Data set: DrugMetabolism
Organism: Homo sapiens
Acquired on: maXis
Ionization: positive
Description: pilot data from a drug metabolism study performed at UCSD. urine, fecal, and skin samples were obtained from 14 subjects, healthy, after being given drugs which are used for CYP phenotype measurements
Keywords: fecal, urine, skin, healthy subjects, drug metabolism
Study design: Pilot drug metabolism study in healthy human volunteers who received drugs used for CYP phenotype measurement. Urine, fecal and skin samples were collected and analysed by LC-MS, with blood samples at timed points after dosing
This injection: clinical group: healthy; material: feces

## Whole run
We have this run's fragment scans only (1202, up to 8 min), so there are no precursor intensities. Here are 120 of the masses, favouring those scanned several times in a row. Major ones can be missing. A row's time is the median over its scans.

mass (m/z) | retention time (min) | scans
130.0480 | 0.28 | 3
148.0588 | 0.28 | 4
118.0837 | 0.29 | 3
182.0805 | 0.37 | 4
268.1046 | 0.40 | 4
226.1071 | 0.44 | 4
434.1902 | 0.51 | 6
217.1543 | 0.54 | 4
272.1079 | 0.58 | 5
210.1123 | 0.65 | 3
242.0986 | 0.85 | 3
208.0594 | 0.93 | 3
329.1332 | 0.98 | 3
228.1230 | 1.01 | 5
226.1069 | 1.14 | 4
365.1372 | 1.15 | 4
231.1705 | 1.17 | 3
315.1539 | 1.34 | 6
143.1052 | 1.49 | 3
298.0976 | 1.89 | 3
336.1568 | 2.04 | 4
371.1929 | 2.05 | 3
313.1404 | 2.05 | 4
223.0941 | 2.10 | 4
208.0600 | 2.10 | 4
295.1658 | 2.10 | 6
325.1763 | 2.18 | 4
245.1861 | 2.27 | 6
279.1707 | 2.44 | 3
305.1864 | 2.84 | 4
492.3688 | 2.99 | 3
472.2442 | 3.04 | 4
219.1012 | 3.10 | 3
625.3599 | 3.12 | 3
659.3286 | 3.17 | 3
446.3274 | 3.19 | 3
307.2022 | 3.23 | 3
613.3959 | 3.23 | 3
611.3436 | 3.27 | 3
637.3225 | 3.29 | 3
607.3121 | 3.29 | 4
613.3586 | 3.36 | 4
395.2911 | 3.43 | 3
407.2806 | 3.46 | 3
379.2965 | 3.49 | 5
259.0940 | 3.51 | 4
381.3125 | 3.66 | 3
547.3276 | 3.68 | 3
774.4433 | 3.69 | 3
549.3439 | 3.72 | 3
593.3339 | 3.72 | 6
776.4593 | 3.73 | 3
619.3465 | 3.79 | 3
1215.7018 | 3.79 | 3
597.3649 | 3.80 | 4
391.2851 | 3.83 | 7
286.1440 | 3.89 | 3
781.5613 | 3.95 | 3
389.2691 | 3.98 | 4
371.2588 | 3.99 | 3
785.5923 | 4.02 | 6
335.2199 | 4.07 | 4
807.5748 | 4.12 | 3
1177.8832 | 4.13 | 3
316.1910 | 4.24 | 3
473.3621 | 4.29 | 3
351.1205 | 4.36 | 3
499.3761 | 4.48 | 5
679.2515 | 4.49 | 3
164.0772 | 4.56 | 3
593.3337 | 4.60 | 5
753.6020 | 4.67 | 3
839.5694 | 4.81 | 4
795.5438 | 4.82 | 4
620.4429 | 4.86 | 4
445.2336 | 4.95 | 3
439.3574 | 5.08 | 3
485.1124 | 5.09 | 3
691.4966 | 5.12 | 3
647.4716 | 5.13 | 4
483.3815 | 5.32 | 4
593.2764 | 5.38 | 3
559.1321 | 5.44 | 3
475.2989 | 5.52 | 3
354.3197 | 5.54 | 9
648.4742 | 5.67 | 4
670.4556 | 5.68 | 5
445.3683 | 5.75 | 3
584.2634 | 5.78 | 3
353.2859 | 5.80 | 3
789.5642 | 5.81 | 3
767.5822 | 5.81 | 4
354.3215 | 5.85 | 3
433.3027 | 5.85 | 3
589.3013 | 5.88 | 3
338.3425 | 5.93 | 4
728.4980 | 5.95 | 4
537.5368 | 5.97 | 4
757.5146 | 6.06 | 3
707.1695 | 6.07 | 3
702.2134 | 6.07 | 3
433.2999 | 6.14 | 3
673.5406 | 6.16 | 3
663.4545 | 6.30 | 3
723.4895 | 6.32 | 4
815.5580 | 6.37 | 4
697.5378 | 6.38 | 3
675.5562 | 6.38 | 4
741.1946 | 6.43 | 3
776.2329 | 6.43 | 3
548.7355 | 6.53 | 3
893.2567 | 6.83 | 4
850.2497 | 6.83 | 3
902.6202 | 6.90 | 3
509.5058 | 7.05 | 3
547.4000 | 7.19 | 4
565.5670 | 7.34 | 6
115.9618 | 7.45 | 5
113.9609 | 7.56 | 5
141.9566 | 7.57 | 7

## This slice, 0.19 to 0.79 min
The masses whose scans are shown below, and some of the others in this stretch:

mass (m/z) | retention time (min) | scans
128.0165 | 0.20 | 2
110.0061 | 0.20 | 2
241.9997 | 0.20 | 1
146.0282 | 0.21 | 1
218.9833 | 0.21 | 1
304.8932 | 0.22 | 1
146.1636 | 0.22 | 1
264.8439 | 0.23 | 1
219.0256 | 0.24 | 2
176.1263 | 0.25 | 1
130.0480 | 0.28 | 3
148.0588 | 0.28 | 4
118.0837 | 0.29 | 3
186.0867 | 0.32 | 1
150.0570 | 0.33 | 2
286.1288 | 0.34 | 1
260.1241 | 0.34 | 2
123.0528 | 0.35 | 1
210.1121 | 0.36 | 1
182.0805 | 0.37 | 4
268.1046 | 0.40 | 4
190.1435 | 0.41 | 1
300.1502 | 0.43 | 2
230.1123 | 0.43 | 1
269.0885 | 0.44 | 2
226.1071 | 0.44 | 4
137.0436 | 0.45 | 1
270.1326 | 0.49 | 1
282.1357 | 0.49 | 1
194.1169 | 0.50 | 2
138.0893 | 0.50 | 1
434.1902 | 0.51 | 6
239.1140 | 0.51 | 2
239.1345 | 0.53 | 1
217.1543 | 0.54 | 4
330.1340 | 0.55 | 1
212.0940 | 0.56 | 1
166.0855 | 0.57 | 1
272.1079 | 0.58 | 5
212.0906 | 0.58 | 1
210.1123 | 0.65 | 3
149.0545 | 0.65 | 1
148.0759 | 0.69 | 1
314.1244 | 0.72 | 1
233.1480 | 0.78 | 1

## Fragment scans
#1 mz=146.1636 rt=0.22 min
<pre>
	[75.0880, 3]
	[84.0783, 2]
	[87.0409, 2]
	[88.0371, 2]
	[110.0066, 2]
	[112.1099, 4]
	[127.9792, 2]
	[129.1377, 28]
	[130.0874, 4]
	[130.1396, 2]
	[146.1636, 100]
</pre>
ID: Ion C7H20N3+, likely [M+H]+ of C7H19N3; structure open. Estimated probability 0.86.
Assigned peaks:
- 146.1636 precursor
- 129.1377 C7H17N2+ (loss of NH3)

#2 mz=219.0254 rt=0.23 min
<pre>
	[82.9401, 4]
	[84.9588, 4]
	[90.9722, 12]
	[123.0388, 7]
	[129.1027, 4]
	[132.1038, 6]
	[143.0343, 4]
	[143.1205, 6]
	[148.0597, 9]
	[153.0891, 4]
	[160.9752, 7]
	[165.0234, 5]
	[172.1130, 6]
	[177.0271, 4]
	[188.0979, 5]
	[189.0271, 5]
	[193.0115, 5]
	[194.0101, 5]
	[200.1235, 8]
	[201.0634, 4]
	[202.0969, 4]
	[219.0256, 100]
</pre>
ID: Reads as inorganic or metal-containing ion. This scan alone may not settle the call. Estimated probability 0.75.

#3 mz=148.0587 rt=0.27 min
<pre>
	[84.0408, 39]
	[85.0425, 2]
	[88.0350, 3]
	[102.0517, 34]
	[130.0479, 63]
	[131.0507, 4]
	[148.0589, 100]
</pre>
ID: Ion formula probably C3H11NNaO4+. This ion alone may not settle the call. Estimated probability 0.90.
Assigned peaks:
- 148.0589 precursor
- 130.0479 C3H9NNaO3+ (loss of H2O)
- 84.0408 C2H7NNaO+ (loss of CH2O2 + H2O)

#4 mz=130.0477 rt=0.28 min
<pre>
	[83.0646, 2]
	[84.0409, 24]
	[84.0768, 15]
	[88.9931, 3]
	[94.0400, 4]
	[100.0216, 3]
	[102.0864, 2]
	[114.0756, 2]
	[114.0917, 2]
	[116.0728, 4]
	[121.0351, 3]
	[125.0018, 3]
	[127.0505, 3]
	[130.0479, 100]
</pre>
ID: The ion is C3H9NNaO3+. This scan alone may not settle the call.

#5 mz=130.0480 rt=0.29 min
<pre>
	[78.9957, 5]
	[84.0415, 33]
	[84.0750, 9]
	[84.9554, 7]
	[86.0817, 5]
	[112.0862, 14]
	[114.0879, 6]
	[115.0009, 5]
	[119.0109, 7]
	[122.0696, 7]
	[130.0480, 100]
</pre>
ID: Ion formula probably C3H9NNaO3+. This scan alone may not settle the call.

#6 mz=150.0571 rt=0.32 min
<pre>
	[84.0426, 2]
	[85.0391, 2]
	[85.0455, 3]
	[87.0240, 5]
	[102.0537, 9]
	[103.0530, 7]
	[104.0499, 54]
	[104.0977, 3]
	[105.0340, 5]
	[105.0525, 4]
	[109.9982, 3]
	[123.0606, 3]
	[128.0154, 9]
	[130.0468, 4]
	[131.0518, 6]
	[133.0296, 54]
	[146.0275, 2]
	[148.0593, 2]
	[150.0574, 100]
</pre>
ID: Neutral losses: NH3 to 133.0296, CH4S to 102.0537. Fragments with one fitting formula: 104.0499 C7H6N+, 102.0537 C4H8NO2+. Formula: undetermined. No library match.

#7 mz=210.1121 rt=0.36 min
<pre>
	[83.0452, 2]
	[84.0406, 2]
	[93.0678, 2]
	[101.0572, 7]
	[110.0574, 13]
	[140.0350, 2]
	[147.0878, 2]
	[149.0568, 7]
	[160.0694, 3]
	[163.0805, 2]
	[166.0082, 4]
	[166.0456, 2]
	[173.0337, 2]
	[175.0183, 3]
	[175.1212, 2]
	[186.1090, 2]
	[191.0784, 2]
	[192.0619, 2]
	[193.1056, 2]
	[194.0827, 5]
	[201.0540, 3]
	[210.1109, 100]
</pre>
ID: Ion formula probably C11H16NO3+.

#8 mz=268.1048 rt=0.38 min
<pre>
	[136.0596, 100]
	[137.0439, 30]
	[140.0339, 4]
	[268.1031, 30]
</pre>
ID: [M+H]+ of C10H13N5O4, probably Adenosine, Nc1ncnc2c1ncn2C1OC(CO)C(O)C1O. This scan alone may not settle the call. Estimated probability 0.76.
Chance of each structure for C10H13N5O4 [M+H]+:
- Adenosine, Nc1ncnc2c1ncn2C1OC(CO)C(O)C1O 0.76
- other 0.24
Assigned peaks:
- 268.1031 precursor
- 140.0339 C6H6NO3+ (loss of C4H8N4O)
- 136.0596 C4H10NO4+ (loss of C6H4N4)

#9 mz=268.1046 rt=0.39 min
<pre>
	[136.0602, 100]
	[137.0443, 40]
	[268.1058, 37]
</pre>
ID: [M+H]+ of C10H13N5O4, probably Adenosine, Nc1ncnc2c1ncn2C1OC(CO)C(O)C1O. Estimated probability 0.81.
Chance of each structure for C10H13N5O4 [M+H]+:
- Adenosine, Nc1ncnc2c1ncn2C1OC(CO)C(O)C1O 0.81
- other 0.19
Assigned peaks:
- 268.1058 precursor
- 137.0443 C5H5N4O+ (loss of C5H9NO3)

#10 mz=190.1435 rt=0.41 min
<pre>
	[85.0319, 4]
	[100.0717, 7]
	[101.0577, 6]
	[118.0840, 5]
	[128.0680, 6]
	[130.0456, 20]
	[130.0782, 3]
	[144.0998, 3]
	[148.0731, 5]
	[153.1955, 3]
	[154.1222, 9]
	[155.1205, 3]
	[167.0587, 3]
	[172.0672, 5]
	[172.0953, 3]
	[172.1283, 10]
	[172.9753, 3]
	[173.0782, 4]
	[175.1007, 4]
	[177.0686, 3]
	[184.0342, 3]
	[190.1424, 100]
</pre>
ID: Ion formula probably C9H20NO3+.

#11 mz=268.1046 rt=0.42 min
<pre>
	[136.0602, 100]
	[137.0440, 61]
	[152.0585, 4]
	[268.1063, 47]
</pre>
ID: [M+H]+ of C10H13N5O4, probably Adenosine, Nc1ncnc2c1ncn2C1OC(CO)C(O)C1O. Estimated probability 0.80. Class: Purine nucleosides.
Chance of each structure for C10H13N5O4 [M+H]+:
- Adenosine, Nc1ncnc2c1ncn2C1OC(CO)C(O)C1O 0.80
- other 0.20
Assigned peaks:
- 137.0440 C5H5N4O+ (loss of C5H9NO3)

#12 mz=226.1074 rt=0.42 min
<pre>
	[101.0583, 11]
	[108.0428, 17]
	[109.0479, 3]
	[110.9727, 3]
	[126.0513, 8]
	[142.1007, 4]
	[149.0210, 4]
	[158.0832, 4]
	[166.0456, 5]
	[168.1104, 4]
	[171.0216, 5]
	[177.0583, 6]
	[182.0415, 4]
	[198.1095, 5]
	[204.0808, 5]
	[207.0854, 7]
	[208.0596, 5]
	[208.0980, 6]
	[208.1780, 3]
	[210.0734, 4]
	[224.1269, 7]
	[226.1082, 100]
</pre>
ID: Ion C11H16NO4+, likely [M+H]+ of C11H15NO4; structure open.

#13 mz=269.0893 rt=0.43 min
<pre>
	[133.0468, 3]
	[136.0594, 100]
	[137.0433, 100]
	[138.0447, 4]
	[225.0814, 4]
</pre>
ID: [M+H]+ of C10H12N4O5, probably Inosine, O=c1nc[nH]c2c1ncn2C1OC(CO)C(O)C1O. Estimated probability 0.87.
Chance of each structure for C10H12N4O5 [M+H]+:
- Inosine, O=c1nc[nH]c2c1ncn2C1OC(CO)C(O)C1O 0.87
- other 0.13
Assigned peaks:
- 137.0433 C4H9O5+ (loss of C6H4N4)
- 136.0594 C4H10NO4+ (loss of C6H3N3O)

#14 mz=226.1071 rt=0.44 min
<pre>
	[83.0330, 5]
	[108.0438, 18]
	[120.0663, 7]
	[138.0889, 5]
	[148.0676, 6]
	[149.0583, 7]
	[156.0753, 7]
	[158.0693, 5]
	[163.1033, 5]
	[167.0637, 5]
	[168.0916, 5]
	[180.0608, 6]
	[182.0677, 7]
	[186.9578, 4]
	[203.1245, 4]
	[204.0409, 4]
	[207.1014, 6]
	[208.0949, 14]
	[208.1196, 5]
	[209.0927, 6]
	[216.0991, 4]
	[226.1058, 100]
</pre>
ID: Ion C11H16NO4+, likely [M+H]+ of C11H15NO4; structure open.

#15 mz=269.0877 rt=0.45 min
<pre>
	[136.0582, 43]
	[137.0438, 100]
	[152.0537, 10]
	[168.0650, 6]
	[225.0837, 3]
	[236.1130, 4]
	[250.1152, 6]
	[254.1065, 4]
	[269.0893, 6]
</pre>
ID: Tentatively Inosine, O=c1nc[nH]c2c1ncn2C1OC(CO)C(O)C1O (C10H12N4O5, [M+H]+). Estimated probability 0.69.
Chance of each structure for C10H12N4O5 [M+H]+:
- Inosine, O=c1nc[nH]c2c1ncn2C1OC(CO)C(O)C1O 0.69
- Allopurinol riboside, OCC1OC(n2ncc3c(O)ncnc32)C(O)C1O 0.11
- other 0.20
Assigned peaks:
- 269.0893 precursor
- 168.0650 C8H10NO3+ (loss of C2H3N3O2)
- 152.0537 C4H10NO5+ (loss of C6H3N3)
- 137.0438 C4H9O5+ (loss of C6H4N4)

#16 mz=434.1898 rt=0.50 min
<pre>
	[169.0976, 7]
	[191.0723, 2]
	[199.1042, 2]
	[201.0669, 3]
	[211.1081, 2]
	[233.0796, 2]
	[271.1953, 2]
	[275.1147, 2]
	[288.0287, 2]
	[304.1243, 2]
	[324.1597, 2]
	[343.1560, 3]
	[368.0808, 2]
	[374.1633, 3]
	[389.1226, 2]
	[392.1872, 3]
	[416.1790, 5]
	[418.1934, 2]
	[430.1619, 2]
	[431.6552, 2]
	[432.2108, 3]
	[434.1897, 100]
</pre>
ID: Neutral losses: H2O to 416.1790. Formula: undetermined. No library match.

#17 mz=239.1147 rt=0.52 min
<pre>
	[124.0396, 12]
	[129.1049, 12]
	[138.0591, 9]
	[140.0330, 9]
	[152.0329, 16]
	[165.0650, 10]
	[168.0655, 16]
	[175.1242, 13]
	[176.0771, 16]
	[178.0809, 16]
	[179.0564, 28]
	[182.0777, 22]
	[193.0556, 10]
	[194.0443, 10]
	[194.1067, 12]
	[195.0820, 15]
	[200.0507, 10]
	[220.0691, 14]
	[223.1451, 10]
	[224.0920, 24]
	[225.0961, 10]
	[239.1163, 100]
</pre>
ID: Fragments with one fitting formula: 168.0655 C8H10NO3+, 124.0396 C6H6NO2+. Formula: undetermined. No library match.

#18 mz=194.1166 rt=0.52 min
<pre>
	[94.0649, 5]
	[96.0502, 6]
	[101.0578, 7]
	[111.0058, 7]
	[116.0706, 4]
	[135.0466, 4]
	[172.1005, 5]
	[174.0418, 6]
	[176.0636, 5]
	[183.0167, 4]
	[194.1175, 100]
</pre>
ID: Ion C11H16NO2+, likely [M+H]+ of C11H15NO2; structure open.

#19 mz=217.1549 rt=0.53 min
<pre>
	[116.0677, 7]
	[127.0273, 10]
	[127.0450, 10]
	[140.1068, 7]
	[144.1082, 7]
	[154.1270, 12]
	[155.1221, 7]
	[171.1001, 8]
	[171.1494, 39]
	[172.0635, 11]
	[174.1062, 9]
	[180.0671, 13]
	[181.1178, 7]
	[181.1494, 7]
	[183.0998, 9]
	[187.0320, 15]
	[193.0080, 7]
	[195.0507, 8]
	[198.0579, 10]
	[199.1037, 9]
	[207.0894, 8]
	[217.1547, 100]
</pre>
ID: Neutral losses: CH2O2 to 171.1494. Fragments with one fitting formula: 171.1494 C9H19N2O+. Formula: undetermined. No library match.

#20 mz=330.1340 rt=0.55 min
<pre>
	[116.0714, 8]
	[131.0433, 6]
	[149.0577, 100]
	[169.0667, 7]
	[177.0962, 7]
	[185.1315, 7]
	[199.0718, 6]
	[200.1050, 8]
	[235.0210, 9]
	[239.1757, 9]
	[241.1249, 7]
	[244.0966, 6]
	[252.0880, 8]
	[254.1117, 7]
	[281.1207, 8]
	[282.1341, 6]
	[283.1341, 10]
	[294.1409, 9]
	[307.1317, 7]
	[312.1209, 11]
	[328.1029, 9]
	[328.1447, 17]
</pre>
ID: Neutral losses: H2O to 312.1209. Formula candidates: C13H25NNaO5S+, score 0.11. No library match.

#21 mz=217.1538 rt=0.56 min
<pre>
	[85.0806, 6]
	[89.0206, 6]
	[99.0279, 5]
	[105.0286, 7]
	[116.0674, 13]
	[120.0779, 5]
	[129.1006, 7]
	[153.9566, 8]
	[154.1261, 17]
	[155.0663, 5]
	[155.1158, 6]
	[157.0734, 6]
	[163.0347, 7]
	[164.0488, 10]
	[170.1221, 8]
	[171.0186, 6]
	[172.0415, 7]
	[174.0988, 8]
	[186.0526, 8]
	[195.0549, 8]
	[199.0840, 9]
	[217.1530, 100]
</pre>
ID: Ion formula probably C10H21N2O3+. The call may need more than this one scan.

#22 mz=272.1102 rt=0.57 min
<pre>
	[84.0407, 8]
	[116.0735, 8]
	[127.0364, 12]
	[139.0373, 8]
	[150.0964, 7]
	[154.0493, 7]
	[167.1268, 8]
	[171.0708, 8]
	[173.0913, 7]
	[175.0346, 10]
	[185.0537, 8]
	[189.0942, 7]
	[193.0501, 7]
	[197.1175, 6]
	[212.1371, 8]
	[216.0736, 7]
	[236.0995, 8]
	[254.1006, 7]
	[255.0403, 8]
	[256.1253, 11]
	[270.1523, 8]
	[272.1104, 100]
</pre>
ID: The ion is C10H19NNaO6+. This ion alone may not settle the call.

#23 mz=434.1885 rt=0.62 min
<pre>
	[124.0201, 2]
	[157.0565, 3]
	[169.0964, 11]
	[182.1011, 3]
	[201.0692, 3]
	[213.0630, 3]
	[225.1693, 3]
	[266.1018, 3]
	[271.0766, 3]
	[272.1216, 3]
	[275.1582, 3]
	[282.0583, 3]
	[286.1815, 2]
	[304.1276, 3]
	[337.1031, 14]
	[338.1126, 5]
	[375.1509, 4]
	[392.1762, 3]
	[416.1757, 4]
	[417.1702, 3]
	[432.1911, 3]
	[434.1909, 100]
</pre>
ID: Neutral losses: H2O to 416.1757, C2H2O to 392.1762. Formula: undetermined. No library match.

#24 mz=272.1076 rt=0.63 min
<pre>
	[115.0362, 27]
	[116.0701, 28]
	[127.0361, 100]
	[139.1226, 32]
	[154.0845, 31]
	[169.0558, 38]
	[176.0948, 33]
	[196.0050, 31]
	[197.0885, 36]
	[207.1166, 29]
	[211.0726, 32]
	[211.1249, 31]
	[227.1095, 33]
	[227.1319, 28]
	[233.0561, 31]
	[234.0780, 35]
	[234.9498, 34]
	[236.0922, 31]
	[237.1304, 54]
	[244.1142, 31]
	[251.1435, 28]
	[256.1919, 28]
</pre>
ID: Fragments with one fitting formula: 139.1226 C8H15N2+, 116.0701 C5H10NO2+. Formula: undetermined. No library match.

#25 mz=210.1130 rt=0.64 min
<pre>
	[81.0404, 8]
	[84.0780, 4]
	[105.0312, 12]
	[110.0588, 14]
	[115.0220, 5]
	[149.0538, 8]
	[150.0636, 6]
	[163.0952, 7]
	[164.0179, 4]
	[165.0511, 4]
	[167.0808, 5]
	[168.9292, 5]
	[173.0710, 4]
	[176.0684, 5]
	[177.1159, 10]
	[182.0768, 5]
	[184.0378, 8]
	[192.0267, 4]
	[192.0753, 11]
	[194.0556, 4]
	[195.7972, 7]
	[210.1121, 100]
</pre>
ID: Ion formula probably C11H16NO3+. This scan alone may not settle the call.

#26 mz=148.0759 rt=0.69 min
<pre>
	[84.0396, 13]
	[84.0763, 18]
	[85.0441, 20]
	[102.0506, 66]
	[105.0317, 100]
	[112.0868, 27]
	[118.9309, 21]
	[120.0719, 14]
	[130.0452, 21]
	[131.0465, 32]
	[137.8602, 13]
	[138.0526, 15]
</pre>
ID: Ion formula probably C9H10NO+. Much of the strong signal is not assigned to this ion.

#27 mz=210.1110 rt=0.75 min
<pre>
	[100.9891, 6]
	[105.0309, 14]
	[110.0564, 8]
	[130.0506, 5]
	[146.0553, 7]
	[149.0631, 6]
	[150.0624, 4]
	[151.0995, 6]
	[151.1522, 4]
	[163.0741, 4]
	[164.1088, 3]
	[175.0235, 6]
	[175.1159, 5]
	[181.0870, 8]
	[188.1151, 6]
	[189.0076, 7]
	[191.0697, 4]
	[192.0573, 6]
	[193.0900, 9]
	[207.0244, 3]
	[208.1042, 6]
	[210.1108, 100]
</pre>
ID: Ion formula probably C11H16NO3+. This scan alone may not settle the call.

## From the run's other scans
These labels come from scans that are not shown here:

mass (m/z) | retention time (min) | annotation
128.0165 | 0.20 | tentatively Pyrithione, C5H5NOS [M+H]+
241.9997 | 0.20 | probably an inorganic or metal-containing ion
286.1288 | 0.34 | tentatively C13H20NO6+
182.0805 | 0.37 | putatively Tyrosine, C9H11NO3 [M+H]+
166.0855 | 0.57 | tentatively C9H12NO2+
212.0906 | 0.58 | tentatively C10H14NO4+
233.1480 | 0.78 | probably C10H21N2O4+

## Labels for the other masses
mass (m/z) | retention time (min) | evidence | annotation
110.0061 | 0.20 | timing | probably [M+H-H2O]+ of the molecule that gives 128.0165 (tentatively Pyrithione)
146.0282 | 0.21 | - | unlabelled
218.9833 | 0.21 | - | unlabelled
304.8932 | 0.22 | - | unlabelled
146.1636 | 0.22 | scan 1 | probably C7H19N3 [M+H]+
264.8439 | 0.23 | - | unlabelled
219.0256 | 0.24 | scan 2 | probably an inorganic or metal-containing ion
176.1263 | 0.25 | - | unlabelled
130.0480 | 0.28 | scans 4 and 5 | probably C3H9NNaO3+
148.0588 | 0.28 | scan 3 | tentatively C3H11NNaO4+
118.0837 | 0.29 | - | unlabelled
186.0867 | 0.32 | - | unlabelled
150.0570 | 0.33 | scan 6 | unlabelled
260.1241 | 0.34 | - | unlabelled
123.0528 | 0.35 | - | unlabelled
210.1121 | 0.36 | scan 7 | tentatively C11H16NO3+
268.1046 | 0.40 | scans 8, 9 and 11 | likely Adenosine, C10H13N5O4 [M+H]+
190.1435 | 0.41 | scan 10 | tentatively C9H20NO3+
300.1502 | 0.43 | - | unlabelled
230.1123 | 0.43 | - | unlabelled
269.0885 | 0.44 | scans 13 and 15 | likely Inosine, C10H12N4O5 [M+H]+
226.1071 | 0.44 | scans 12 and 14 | probably C11H15NO4 [M+H]+
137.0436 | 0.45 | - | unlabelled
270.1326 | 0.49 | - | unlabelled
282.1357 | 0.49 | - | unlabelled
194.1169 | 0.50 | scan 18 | probably C11H15NO2 [M+H]+
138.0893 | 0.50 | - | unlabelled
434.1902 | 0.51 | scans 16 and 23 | unlabelled
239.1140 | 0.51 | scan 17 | unlabelled
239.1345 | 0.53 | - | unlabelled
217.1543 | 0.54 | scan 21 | tentatively C10H21N2O3+
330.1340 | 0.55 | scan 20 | unlabelled
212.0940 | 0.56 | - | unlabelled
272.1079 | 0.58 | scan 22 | probably C10H19NNaO6+
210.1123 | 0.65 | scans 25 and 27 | tentatively C11H16NO3+
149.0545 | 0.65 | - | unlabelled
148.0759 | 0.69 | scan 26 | tentatively C9H10NO+ (the spectrum may be mixed)
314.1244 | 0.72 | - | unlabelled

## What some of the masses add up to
- At 0.20 min, 2 masses probably come from one molecule, tentatively Pyrithione (C5H5NOS): 128.0165 [M+H]+ and 110.0061 [M+H-H2O]+.